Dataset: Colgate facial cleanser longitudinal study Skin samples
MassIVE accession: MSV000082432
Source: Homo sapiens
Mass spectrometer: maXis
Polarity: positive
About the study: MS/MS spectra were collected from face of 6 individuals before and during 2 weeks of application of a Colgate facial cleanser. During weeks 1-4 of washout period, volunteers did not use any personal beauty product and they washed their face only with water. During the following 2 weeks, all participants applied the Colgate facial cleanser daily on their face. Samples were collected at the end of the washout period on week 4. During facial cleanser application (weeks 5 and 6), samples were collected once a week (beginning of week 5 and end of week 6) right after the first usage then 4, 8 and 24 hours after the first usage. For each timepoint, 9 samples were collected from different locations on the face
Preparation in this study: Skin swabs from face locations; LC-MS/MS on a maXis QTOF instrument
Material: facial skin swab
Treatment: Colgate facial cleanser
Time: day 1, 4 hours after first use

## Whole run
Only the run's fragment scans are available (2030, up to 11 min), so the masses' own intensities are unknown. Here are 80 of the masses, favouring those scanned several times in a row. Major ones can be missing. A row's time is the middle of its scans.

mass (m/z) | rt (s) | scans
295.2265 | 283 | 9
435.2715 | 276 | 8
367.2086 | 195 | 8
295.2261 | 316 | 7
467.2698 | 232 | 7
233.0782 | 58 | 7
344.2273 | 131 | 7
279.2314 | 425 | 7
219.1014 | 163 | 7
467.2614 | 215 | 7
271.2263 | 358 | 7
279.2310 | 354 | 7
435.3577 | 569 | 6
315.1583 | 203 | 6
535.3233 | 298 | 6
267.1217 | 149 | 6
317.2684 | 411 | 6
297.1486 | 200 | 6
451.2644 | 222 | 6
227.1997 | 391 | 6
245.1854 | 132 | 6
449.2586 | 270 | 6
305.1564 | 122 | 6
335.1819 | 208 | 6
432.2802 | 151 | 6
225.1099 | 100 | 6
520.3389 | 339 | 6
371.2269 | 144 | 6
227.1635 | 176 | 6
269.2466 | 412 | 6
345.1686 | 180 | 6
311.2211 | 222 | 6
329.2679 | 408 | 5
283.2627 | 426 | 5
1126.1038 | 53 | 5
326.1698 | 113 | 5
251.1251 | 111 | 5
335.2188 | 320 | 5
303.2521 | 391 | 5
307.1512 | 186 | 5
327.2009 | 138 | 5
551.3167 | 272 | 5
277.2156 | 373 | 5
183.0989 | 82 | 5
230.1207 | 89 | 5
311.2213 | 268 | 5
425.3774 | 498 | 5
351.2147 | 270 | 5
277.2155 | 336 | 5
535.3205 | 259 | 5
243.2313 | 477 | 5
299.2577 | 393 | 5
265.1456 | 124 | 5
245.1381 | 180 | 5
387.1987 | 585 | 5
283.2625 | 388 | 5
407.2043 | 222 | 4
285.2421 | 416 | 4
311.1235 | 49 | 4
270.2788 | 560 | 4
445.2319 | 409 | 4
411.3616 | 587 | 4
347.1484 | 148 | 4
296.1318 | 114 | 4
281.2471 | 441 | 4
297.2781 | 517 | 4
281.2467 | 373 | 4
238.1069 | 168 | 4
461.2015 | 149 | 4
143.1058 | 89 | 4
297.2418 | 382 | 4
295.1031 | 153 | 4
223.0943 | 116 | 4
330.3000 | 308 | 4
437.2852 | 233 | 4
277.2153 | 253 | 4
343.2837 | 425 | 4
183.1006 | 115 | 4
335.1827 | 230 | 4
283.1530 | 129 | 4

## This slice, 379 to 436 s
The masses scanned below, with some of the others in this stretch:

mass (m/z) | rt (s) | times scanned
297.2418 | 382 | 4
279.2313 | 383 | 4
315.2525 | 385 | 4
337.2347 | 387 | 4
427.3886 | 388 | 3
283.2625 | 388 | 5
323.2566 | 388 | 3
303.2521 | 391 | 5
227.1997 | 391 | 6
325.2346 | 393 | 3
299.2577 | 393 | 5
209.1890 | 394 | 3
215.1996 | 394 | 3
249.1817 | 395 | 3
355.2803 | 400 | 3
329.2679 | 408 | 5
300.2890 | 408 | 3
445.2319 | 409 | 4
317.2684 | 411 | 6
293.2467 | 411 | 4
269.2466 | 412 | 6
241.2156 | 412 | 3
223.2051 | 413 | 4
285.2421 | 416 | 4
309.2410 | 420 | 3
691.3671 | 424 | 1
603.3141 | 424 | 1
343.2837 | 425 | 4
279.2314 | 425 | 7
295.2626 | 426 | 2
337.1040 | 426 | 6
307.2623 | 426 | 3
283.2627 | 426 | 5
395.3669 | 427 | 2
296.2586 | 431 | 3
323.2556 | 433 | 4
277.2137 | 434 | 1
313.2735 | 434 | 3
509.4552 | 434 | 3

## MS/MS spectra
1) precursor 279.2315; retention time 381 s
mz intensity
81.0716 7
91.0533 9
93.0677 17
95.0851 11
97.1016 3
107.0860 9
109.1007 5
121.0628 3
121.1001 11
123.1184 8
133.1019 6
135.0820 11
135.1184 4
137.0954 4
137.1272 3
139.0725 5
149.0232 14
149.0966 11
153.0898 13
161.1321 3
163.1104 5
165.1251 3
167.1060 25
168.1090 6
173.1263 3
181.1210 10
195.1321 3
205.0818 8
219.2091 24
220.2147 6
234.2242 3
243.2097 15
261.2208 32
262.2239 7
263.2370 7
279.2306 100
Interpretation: The ion is C18H31O2+. Confidence 1.00.
Peaks:
  279.2306 C18H31O2+ (precursor)
  261.2208 C18H29O+
  243.2097 C18H27+
  219.2091 C16H27+
  181.1210 C11H17O2+
  167.1060 C10H15O2+
  163.1104 C11H15O+
  161.1321 C12H17+
  153.0898 C9H13O2+
  149.0966 C10H13O+
  137.0954 C9H13O+
  133.1019 C10H13+
  121.1001 C9H13+
  109.1007 C8H13+
  107.0860 C8H11+
  97.1016 C7H13+
  95.0851 C7H11+
  91.0533 C7H7+

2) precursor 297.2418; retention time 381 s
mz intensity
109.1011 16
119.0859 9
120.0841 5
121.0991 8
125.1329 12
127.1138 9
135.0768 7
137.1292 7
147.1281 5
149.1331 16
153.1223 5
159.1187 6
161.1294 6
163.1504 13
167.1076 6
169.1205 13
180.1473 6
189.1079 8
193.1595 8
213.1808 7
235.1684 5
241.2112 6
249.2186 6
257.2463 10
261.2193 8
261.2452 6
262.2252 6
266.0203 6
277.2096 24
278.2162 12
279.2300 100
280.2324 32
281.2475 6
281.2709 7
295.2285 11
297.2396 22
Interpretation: The ion is C18H33O3+. Confidence 0.98.
Peaks:
  297.2396 C18H33O3+ (precursor)
  279.2300 C18H31O2+
  261.2193 C18H29O+
  249.2186 C17H29O+
  235.1684 C15H23O2+
  169.1205 C10H17O2+
  149.1331 C11H17+
  125.1329 C9H17+
  119.0859 C9H11+
  109.1011 C8H13+

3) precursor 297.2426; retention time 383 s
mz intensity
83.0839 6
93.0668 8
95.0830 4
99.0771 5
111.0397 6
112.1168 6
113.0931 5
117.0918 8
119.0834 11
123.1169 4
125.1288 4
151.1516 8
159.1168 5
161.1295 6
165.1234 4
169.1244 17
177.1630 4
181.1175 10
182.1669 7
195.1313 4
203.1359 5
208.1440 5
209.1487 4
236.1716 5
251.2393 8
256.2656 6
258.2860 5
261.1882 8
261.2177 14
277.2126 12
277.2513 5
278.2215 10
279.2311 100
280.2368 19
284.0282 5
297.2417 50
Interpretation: The ion is C18H33O3+. Confidence 0.96.
Peaks:
  297.2417 C18H33O3+ (precursor)
  279.2311 C18H31O2+
  177.1630 C13H21+
  159.1168 C12H15+
  123.1169 C9H15+
  117.0918 C6H13O2+
  83.0839 C6H11+

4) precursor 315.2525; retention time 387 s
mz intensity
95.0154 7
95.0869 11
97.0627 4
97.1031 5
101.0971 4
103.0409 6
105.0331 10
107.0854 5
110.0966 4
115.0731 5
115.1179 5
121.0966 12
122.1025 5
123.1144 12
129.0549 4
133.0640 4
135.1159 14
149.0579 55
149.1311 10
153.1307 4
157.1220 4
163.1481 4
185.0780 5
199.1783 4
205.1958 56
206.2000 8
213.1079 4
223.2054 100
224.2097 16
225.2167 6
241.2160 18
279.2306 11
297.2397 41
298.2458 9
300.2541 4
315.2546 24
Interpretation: C18H35O4+; most likely C18H34O4 as [M+H]+. No structure assigned. Confidence 0.92. Class: Glycerolipids.
Peaks:
  315.2546 C18H35O4+ (precursor)
  297.2397 C18H33O3+
  279.2306 C18H31O2+
  241.2160 C15H29O2+
  223.2054 C15H27O+
  205.1958 C15H25+
  157.1220 C9H17O2+
  149.1311 C11H17+
  135.1159 C10H15+
  107.0854 C8H11+
  105.0331 C7H5O+

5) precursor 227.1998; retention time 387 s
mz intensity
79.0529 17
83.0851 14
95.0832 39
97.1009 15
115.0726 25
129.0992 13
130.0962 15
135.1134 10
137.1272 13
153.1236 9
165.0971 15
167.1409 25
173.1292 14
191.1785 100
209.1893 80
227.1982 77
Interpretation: C14H27O2+; most likely C14H26O2 as [M+H]+. No structure assigned. Confidence 0.95. Class: Lactones.
Peaks:
  227.1982 C14H27O2+ (precursor)
  209.1893 C14H25O+
  191.1785 C14H23+
  97.1009 C7H13+
  83.0851 C6H11+
  79.0529 C6H7+
Structure candidates for C14H26O2 [M+H]+, most likely first:
  38% delta-Tetradecalactone, CCCCCCCCCC1CCCC(=O)O1
  28% gamma-Tetradecalactone, CCCCCCCCCCC1CCC(=O)O1
  4% 5-(5-methylnonyl)oxolan-2-one, CCCCC(C)CCCCC1CCC(=O)O1
  4% 12-propyl-oxacyclododecan-2-one, CCCC1CCCCCCCCCC(=O)O1
  26% none of these

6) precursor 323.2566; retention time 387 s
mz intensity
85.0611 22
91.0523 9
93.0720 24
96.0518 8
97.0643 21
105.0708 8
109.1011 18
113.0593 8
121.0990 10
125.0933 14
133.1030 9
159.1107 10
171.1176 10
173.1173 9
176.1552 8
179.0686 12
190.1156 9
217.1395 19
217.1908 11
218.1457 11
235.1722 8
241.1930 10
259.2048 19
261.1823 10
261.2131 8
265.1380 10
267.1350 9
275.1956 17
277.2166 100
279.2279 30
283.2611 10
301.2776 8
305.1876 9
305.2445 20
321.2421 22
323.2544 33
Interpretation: The ion is C20H35O3+. Confidence 0.94.
Peaks:
  323.2544 C20H35O3+ (precursor)
  305.2445 C20H33O2+
  277.2166 C18H29O2+
  261.1823 C17H25O2+
  259.2048 C18H27O+
  241.1930 C18H25+
  173.1173 C9H17O3+
  113.0593 C6H9O2+
  109.1011 C8H13+
  97.0643 C6H9O+

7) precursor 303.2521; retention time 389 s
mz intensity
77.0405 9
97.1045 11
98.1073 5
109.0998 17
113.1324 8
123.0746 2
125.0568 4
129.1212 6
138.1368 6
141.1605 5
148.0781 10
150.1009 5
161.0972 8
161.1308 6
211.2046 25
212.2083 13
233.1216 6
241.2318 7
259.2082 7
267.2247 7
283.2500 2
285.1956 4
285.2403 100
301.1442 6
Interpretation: Lipid MG 14:0 (C17H34O4, [M+H]+); chains and positions are not fixed. Confidence 0.93.
Peaks:
  285.2403 C17H33O3+
  211.2046 C14H27O+
  161.1308 C12H17+
  113.1324 C8H17+
  109.0998 C8H13+

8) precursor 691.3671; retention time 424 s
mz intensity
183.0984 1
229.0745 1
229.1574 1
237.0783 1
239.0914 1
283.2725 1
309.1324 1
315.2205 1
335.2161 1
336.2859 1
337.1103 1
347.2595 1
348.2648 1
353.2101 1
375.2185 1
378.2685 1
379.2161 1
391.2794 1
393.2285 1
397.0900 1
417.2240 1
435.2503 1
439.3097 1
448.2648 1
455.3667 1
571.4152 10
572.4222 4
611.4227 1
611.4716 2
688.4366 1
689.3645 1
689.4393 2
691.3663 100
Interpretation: Best ion formula, uncertain: C35H56NaO12+. This scan alone may not settle the call.

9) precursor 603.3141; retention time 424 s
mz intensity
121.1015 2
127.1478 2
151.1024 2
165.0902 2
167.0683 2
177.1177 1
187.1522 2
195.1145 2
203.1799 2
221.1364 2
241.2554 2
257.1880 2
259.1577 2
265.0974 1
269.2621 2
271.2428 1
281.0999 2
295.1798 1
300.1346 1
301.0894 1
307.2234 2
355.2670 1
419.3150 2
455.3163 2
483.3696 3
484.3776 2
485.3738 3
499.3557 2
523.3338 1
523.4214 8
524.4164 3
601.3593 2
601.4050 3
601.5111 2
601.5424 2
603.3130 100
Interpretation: Fragments with one fitting formula: 127.1478 C9H19+, 121.1015 C9H13+.

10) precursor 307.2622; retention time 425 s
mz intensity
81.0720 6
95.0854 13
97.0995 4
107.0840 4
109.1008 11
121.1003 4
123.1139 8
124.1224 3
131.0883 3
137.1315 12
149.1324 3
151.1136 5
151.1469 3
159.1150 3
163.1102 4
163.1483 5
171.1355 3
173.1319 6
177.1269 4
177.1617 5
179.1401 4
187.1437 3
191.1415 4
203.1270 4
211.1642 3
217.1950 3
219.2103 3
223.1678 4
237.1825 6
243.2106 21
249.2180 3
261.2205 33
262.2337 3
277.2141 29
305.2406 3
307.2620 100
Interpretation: C20H35O2+; most likely C20H34O2 as [M+H]+. No structure assigned. Confidence 0.84. Class: Fatty Acyls.
Peaks:
  307.2620 C20H35O2+ (precursor)
  277.2141 C18H29O2+
  261.2205 C18H29O+
  243.2106 C18H27+
  237.1825 C15H25O2+
  223.1678 C14H23O2+
  219.2103 C16H27+
  217.1950 C16H25+
  191.1415 C13H19O+
  177.1617 C13H21+
  177.1269 C12H17O+
  163.1483 C12H19+
  163.1102 C11H15O+
  159.1150 C12H15+
  151.1469 C11H19+
  149.1324 C11H17+
  137.1315 C10H17+
  121.1003 C9H13+
  109.1008 C8H13+
  107.0840 C8H11+
  97.0995 C7H13+
  95.0854 C7H11+

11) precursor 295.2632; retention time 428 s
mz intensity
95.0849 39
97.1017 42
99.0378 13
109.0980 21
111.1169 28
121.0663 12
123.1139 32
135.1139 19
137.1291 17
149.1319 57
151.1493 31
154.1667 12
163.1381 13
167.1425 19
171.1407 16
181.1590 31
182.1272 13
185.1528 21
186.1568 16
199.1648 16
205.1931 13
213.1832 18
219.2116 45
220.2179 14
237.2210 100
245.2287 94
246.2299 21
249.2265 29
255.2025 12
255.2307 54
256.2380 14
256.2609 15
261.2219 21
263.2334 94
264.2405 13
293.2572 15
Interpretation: The ion is C19H35O2+.

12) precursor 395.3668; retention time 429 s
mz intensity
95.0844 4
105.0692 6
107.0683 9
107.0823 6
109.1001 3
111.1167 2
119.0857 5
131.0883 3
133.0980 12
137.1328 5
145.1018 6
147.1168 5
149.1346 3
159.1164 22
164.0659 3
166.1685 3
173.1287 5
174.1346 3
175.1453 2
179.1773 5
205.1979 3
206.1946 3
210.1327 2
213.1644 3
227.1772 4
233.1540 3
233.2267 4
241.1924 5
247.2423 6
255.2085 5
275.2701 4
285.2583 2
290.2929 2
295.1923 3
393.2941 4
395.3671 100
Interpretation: Best ion formula, uncertain: C29H47+. Confidence 0.58.
Peaks:
  395.3671 C29H47+ (precursor)
  285.2583 C21H33+
  275.2701 C20H35+
  255.2085 C19H27+
  247.2423 C18H31+
  241.1924 C18H25+
  233.2267 C17H29+
  227.1772 C17H23+
  213.1644 C16H21+
  179.1773 C13H23+
  159.1164 C12H15+
  147.1168 C11H15+
  145.1018 C11H13+
  137.1328 C10H17+
  119.0857 C9H11+
  111.1167 C8H15+
  109.1001 C8H13+
  105.0692 C8H9+
  95.0844 C7H11+

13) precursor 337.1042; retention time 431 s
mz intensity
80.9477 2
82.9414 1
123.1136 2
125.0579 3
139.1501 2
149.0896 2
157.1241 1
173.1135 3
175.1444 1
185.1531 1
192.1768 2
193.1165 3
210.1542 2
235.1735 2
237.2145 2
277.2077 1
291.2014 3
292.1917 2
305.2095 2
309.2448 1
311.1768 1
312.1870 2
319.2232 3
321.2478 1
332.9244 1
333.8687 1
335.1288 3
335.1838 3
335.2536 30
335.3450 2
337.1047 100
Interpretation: The ion is C18H18NaO5+. This ion alone may not settle the call.

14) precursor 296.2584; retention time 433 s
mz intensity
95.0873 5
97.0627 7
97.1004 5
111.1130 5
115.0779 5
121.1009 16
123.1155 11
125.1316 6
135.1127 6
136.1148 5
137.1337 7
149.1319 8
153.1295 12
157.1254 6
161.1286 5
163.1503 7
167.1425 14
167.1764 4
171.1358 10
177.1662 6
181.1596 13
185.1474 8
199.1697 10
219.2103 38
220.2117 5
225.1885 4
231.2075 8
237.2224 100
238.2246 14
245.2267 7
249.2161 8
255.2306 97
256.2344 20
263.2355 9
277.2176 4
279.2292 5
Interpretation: Best ion formula, uncertain: C18H34NO2+. This scan alone may not settle the call. Confidence 0.82.
Peaks:
  279.2292 C18H31O2+
  255.2306 C16H31O2+
  219.2103 C16H27+
  199.1697 C12H23O2+
  171.1358 C10H19O2+
  167.1425 C11H19O+
  149.1319 C11H17+
  125.1316 C9H17+
  123.1155 C9H15+
  121.1009 C9H13+
  97.1004 C7H13+

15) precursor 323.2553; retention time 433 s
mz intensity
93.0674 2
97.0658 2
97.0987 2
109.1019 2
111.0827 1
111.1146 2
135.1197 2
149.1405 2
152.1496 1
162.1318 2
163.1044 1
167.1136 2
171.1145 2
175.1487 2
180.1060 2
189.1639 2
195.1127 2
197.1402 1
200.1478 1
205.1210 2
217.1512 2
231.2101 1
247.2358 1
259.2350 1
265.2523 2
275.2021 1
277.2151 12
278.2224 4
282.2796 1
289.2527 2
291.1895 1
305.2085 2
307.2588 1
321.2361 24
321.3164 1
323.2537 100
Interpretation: The ion is C20H35O3+. This scan alone may not settle the call.

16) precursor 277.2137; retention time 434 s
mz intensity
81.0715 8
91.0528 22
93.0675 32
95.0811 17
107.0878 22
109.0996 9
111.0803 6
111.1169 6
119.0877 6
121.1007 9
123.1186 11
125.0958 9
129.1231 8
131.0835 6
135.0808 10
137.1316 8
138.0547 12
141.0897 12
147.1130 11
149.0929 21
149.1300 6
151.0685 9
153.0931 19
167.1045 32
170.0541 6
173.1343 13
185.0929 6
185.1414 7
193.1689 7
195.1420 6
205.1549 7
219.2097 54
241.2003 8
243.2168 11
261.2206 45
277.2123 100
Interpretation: Likely the lipid FA 16:1 (C16H30O2, [M+Na]+). This scan alone may not settle the call. Confidence 0.74.
Peaks:
  277.2123 C16H30NaO2+ (precursor)
  219.2097 C16H27+
  205.1549 C12H22NaO+
  167.1045 C8H16NaO2+
  149.0929 C8H14NaO+
  141.0897 C8H13O2+
  137.1316 C10H17+
  125.0958 C8H13O+
  121.1007 C9H13+
  111.1169 C8H15+
  111.0803 C7H11O+
  91.0528 C7H7+

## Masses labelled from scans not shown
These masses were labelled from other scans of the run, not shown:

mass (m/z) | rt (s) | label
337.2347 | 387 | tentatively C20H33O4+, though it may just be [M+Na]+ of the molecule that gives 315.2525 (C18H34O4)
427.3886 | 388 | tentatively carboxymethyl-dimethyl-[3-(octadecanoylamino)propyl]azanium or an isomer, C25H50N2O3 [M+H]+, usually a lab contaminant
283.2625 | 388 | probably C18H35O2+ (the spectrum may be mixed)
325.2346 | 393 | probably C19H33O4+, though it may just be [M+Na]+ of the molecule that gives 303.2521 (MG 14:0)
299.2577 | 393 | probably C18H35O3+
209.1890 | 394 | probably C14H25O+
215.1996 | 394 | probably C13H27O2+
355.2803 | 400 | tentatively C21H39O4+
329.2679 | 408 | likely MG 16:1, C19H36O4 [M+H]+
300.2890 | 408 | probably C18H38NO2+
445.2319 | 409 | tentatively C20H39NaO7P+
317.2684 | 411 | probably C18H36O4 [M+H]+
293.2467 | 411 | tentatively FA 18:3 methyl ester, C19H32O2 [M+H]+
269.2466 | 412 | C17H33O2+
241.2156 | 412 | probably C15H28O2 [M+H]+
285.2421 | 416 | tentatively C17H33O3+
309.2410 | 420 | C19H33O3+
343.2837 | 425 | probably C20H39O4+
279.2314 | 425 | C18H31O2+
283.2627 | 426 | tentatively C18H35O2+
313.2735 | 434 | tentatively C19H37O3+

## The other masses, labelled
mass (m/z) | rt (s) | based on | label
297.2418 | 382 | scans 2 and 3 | C18H33O3+
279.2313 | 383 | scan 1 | C18H31O2+
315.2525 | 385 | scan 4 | probably C18H34O4 [M+H]+
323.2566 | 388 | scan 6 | C20H35O3+
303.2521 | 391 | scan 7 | MG 14:0, C17H34O4 [M+H]+
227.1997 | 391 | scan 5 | probably C14H26O2 [M+H]+
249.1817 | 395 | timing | probably [M+Na]+ of the molecule that gives 227.1997 (C14H26O2)
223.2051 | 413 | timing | probably [M+H-H2O]+ of the molecule that gives 241.2156 (C15H28O2)
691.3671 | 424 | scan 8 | tentatively C35H56NaO12+
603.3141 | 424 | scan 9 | unknown
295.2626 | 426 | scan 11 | probably C19H35O2+
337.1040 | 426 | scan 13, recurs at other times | probably C18H18NaO5+ (perhaps background, or a peak's tail)
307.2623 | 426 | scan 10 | probably C20H34O2 [M+H]+
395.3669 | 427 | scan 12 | tentatively C29H47+
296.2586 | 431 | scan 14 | tentatively C18H34NO2+
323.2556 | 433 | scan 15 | probably C20H35O3+
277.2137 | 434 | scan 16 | likely FA 16:1, C16H30O2 [M+Na]+
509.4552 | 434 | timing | probably [2M+H]+ of the molecule that gives 277.2137 (likely FA 16:1)

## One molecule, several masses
- At 391 s, 2 masses probably come from one molecule, C14H26O2: 227.1997 [M+H]+ and 249.1817 [M+Na]+.
- At 412 s, 2 masses probably come from one molecule, C15H28O2: 241.2156 [M+H]+ and 223.2051 [M+H-H2O]+.
- At 434 s, 2 masses probably come from one molecule, likely FA 16:1 (C16H30O2): 277.2137 [M+Na]+ and 509.4552 [2M+H]+.